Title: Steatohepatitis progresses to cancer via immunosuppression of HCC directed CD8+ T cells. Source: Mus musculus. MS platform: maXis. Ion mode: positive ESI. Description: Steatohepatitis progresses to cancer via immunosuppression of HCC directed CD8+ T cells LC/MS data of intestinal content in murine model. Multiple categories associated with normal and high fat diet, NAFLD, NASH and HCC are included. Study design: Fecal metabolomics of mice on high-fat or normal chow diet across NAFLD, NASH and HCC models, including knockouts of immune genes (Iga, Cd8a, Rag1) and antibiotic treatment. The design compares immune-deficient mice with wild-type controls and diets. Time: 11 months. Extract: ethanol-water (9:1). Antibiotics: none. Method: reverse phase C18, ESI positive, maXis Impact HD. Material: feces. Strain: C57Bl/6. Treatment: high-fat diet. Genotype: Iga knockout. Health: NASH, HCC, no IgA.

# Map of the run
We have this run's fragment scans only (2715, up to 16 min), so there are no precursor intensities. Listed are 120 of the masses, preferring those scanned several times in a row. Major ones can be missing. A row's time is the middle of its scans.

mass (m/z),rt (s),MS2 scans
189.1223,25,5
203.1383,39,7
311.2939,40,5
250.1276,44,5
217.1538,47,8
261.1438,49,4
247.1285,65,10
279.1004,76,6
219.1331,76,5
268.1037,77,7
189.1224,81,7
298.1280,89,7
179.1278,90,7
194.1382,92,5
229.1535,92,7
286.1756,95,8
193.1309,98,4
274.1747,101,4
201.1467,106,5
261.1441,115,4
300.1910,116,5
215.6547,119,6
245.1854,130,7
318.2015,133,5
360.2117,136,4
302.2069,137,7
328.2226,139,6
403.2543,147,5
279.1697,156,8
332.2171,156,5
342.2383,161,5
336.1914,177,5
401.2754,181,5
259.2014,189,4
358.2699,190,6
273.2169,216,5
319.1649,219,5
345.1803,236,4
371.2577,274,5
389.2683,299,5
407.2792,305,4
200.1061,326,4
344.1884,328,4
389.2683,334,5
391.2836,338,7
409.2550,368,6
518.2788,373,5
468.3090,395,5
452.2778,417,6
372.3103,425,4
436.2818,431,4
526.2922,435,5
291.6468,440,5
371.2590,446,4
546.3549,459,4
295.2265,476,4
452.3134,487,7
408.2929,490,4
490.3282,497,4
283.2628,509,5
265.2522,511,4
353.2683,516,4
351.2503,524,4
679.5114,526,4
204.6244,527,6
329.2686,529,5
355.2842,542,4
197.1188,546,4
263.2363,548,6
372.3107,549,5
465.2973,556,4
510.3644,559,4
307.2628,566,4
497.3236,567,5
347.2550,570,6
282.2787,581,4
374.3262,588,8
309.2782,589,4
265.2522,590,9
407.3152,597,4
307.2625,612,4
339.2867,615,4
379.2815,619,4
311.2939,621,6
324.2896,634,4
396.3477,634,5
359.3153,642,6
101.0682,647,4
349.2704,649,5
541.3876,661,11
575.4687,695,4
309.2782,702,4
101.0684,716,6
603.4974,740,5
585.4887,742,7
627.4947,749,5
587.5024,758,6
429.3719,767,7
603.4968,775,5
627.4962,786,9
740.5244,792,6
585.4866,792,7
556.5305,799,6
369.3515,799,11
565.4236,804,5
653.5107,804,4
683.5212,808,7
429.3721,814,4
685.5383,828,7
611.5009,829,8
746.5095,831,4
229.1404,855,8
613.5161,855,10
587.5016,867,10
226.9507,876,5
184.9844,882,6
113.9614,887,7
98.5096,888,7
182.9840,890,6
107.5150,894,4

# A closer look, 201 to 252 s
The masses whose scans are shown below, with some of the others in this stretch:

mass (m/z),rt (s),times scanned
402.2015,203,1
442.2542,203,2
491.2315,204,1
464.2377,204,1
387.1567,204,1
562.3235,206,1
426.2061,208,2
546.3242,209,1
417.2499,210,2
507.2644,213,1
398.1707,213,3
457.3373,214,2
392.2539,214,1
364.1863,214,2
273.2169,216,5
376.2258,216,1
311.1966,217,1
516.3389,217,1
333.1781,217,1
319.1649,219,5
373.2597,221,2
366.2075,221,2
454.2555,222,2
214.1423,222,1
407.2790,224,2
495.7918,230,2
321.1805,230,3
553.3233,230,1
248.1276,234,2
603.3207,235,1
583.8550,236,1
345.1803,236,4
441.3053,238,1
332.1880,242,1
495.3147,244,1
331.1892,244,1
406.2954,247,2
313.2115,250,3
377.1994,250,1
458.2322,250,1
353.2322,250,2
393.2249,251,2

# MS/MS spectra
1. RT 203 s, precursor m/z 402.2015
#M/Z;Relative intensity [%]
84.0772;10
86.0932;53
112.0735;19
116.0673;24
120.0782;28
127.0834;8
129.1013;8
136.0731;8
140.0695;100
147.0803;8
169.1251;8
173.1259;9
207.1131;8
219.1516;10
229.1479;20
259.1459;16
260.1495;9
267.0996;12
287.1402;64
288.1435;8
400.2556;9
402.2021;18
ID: C21H28N3O5+; most likely C21H27N3O5 as [M+H]+. No structure assigned. (p = 0.79).
Peak formulas, by exact mass:
402.2021 C21H28N3O5+ precursor
287.1402 C19H17N3+•
267.0996 C17H15O3+
259.1459 C20H19+
147.0803 C10H11O+
140.0695 C7H10NO2+
129.1013 C6H13N2O+
Ranked candidates for C21H27N3O5 [M+H]+:
11% CC(=O)N1CCCC1C(=O)NC(Cc1ccccc1)C(=O)N1CCCC1C(=O)O (in silico)
89% something else

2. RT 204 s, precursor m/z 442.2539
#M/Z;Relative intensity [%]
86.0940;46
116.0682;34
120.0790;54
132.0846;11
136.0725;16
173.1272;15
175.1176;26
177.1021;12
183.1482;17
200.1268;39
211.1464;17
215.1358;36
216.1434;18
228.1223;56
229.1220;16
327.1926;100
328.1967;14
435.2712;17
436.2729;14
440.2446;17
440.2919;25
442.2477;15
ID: Ion formula C21H36N3O7+; adduct and structure open. This scan alone may not settle the call.

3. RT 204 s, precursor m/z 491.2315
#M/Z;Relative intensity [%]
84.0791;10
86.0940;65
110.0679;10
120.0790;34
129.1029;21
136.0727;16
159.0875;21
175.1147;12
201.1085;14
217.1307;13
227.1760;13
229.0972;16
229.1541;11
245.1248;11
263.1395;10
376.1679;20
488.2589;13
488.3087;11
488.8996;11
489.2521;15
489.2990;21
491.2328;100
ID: Tentative composition C24H35N4O5S+. This scan alone may not settle the call.

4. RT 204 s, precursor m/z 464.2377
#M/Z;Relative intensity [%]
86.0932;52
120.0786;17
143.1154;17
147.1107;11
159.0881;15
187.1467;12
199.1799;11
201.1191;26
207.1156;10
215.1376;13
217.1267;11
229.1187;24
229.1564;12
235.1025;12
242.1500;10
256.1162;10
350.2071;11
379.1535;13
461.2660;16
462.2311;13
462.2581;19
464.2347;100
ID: No confident match or formula.

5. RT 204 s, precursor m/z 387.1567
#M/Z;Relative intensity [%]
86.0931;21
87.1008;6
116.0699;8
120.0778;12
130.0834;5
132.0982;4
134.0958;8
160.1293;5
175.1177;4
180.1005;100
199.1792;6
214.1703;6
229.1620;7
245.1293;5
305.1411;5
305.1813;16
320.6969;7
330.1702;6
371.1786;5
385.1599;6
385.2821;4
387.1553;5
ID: Low-mass fragments fit 134.0958 C9H12N+, 116.0699 C5H10NO2+.

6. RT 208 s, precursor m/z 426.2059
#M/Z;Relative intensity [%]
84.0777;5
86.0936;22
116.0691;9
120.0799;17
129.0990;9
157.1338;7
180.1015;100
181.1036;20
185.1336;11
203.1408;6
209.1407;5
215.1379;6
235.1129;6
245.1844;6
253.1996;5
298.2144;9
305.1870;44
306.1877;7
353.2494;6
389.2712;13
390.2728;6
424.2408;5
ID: Low-mass fragments fit 120.0799 C8H10N+, 116.0691 C5H10NO2+. Possible markers: 120.0799 (phenylalanine immonium).

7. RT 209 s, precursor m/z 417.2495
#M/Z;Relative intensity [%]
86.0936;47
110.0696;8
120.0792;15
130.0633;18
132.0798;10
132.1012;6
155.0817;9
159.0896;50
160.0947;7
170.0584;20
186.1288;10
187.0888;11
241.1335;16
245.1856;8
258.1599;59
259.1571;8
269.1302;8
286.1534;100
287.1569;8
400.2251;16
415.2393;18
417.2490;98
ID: Ion formula C22H33N4O4+; adduct and structure open. This scan alone may not settle the call. (p = 0.92).
Peak formulas, by exact mass:
417.2490 C22H33N4O4+ precursor
286.1534 C16H20N3O2+
245.1856 C12H25N2O3+
241.1335 C15H17N2O+
170.0584 C11H8NO+
132.1012 C6H14NO2+
132.0798 C9H10N+
120.0792 C8H10N+
Ranked candidates for C22H32N4O4 [M+H]+:
11% CCC(C)C(NC(=O)C(Cc1c[nH]c2ccccc12)NC(=O)C(N)C(C)C)C(=O)O
11% CC(C)CC(NC(=O)C(NC(=O)C(N)Cc1c[nH]c2ccccc12)C(C)C)C(=O)O
4% CCC(C)C(NC(=O)C(NC(=O)C(N)Cc1c[nH]c2ccccc12)C(C)C)C(=O)O
74% something else

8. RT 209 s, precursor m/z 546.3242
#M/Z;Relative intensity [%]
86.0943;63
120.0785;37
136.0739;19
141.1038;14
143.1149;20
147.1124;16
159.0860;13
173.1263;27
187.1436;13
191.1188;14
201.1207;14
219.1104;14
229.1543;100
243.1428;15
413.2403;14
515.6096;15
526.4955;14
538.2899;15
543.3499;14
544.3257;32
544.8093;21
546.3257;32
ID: Tentative composition C28H44N5O6+. This scan alone may not settle the call. (p = 0.60).
Peak formulas, by exact mass:
546.3257 C28H44N5O6+ precursor
413.2403 C24H33N2O4+
243.1428 C10H19N4O3+
229.1543 C11H21N2O3+
187.1436 C9H19N2O2+
159.0860 C5H11N4O2+
147.1124 C6H15N2O2+
136.0739 C6H8N4+•

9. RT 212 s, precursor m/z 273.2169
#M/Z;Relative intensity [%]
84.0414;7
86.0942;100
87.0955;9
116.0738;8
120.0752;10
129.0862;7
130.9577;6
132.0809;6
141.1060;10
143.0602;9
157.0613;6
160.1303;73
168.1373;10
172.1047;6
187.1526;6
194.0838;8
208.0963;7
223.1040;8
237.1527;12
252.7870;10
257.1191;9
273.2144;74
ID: Ion formula C14H29N2O3+; adduct and structure open. This scan alone may not settle the call. Some main peaks are unassigned, so the spectrum may be mixed.

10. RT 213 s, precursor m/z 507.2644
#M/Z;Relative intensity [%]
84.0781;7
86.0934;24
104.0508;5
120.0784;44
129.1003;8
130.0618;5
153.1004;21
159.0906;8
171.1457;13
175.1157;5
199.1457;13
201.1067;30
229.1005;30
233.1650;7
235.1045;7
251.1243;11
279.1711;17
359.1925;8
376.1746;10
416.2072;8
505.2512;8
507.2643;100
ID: Tentative composition C25H39N4O5S+. This scan alone may not settle the call. (p = 0.71).
Peak formulas, by exact mass:
507.2643 C25H39N4O5S+ precursor
416.2072 C18H32N4O5S+•
376.1746 C15H28N4O5S+•
359.1925 C20H27N2O4+
251.1243 C12H17N3O3+•
159.0906 C10H11N2+
153.1004 C8H13N2O+

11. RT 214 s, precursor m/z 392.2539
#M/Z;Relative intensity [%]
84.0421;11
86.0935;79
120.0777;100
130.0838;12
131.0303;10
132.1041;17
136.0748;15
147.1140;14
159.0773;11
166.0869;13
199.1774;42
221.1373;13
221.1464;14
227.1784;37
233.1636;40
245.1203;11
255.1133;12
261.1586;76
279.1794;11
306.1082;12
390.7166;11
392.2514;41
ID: C21H34N3O4+; most likely C21H33N3O4 as [M+H]+. No structure assigned.

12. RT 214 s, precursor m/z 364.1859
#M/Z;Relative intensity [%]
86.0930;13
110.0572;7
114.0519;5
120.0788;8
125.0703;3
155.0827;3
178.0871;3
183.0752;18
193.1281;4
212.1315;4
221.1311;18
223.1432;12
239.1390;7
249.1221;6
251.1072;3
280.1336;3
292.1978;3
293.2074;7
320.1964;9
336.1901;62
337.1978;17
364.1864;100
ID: Tentative composition C18H26N3O5+. This scan alone may not settle the call. (p = 0.88).
Peak formulas, by exact mass:
364.1864 C18H26N3O5+ precursor
336.1901 C17H26N3O4+
320.1964 C17H26N3O3+
249.1221 C13H17N2O3+
239.1390 C12H19N2O3+
223.1432 C12H19N2O2+
221.1311 C17H17+
183.0752 C8H11N2O3+
125.0703 C6H9N2O+

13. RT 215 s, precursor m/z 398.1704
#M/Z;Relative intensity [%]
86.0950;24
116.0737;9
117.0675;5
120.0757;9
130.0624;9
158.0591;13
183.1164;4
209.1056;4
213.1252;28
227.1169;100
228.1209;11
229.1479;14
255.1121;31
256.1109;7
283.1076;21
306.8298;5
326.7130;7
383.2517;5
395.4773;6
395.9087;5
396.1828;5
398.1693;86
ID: C21H24N3O5+; most likely C21H23N3O5 as [M+H]+. No structure assigned. (p = 0.80).
Peak formulas, by exact mass:
398.1693 C21H24N3O5+ precursor
283.1076 C16H15N2O3+
256.1109 C19H14N+
255.1121 C15H15N2O2+
227.1169 C14H15N2O+
209.1056 C14H13N2+
183.1164 C14H15+
158.0591 C10H8NO+
120.0757 C3H10N3O2+
86.0950 C5H12N+
Ranked candidates for C21H23N3O5 [M+H]+:
21% O=C(Cc1c[nH]c2ccccc12)C(=O)N1CCCC1C(=O)N1CCCC1C(=O)O (in silico)
79% something else

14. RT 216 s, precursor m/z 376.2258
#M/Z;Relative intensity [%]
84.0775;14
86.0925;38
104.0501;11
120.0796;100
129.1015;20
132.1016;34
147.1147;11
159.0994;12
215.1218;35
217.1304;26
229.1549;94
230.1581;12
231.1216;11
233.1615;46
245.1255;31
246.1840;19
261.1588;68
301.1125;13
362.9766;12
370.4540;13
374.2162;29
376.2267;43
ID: Low-mass fragments fit 132.1016 C6H14NO2+, 120.0796 C8H10N+. Possible markers: 120.0796 (phenylalanine immonium).

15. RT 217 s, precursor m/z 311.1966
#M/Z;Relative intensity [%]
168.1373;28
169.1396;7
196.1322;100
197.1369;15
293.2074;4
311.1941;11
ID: C16H27N2O4+; most likely C16H26N2O4 as [M+H]+. No structure assigned. This scan alone may not settle the call. (p = 0.83).
Peak formulas, by exact mass:
311.1941 C16H27N2O4+ precursor
196.1322 C11H18NO2+
168.1373 C10H18NO+

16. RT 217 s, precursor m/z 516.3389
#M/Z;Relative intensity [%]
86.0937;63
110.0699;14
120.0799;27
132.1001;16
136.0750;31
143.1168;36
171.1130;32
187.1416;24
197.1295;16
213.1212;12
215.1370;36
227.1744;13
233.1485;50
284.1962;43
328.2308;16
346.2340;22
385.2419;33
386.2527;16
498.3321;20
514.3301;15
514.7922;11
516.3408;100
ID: Low-mass fragments fit 120.0799 C8H10N+, 110.0699 C5H8N3+. Possible markers: 120.0799 (phenylalanine immonium), 110.0699 (histidine immonium).

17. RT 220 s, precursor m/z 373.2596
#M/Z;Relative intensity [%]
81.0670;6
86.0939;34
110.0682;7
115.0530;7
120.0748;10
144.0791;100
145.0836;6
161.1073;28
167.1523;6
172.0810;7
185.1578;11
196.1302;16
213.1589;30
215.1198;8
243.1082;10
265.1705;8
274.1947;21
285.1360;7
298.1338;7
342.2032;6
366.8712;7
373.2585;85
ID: C21H33N4O2+; most likely C21H32N4O2 as [M+H]+. No structure assigned. This scan alone may not settle the call. (p = 0.88).
Peak formulas, by exact mass:
373.2585 C21H33N4O2+ precursor
213.1589 C11H21N2O2+
196.1302 C9H16N4O+•
161.1073 C10H13N2+
144.0791 C10H10N+
115.0530 C9H7+

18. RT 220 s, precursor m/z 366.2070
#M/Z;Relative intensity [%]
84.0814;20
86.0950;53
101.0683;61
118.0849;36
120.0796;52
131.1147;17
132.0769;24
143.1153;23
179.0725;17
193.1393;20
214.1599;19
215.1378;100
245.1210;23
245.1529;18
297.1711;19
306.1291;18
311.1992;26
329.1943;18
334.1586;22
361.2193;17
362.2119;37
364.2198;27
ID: Low-mass fragments fit 120.0796 C8H10N+, 118.0849 C5H12NO2+, 86.0950 C5H12N+. Possible markers: 120.0796 (phenylalanine immonium), 86.0950 (leucine or isoleucine immonium).

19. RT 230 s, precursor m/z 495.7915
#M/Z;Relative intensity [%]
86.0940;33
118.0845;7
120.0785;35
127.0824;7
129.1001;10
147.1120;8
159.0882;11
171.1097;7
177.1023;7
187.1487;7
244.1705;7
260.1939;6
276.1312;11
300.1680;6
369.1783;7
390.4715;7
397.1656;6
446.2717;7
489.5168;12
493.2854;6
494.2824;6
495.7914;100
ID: Low-mass fragments fit 147.1120 C6H15N2O2+.

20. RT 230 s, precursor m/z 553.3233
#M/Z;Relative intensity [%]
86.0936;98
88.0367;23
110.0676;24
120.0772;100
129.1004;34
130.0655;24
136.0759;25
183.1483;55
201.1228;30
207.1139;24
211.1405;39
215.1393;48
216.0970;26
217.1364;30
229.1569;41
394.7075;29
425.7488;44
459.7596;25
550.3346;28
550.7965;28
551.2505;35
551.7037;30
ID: Low-mass fragments fit 136.0759 C8H10NO+. Possible markers: 136.0759 (tyrosine immonium).

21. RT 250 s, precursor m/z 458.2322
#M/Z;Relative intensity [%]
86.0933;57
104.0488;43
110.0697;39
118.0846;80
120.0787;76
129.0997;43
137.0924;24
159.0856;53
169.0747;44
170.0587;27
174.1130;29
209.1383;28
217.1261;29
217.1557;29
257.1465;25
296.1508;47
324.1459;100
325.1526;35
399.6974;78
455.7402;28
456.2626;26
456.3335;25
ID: Low-mass fragments fit 118.0846 C5H12NO2+, 104.0488 C7H6N+.

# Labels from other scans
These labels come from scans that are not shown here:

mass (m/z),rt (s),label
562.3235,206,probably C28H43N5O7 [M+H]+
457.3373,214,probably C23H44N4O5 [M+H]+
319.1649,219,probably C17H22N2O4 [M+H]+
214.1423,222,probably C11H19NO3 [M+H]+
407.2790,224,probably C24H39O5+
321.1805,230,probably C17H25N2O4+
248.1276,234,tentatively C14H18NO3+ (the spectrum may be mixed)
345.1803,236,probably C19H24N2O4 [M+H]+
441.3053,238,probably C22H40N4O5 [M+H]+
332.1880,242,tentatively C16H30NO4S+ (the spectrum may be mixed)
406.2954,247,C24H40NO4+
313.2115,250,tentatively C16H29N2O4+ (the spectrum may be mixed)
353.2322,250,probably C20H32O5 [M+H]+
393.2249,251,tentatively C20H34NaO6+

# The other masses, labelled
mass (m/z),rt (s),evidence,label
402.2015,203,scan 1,probably C21H27N3O5 [M+H]+
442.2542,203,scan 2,probably C21H36N3O7+
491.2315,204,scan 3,tentatively C24H35N4O5S+
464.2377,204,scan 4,unlabelled
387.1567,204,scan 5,unlabelled
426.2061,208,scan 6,unlabelled
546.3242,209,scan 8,tentatively C28H44N5O6+
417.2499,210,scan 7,probably C22H33N4O4+
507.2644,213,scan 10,tentatively C25H39N4O5S+
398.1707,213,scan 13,probably C21H23N3O5 [M+H]+
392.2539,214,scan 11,probably C21H33N3O4 [M+H]+
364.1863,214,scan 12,tentatively C18H26N3O5+
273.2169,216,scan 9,probably C14H29N2O3+ (the spectrum may be mixed)
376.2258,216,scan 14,unlabelled
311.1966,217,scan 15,probably C16H26N2O4 [M+H]+
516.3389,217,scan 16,unlabelled
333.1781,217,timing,probably [M+Na]+ of the molecule that gives 311.1966 (C16H26N2O4)
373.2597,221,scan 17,probably C21H32N4O2 [M+H]+
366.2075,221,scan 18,unlabelled
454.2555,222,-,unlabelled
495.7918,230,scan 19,unlabelled
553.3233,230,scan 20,unlabelled
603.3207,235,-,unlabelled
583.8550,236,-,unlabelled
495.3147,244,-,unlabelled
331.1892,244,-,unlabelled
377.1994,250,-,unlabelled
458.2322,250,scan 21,unlabelled

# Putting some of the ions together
- At 217 s, 2 masses probably come from one molecule, C16H26N2O4: 311.1966 [M+H]+ and 333.1781 [M+Na]+.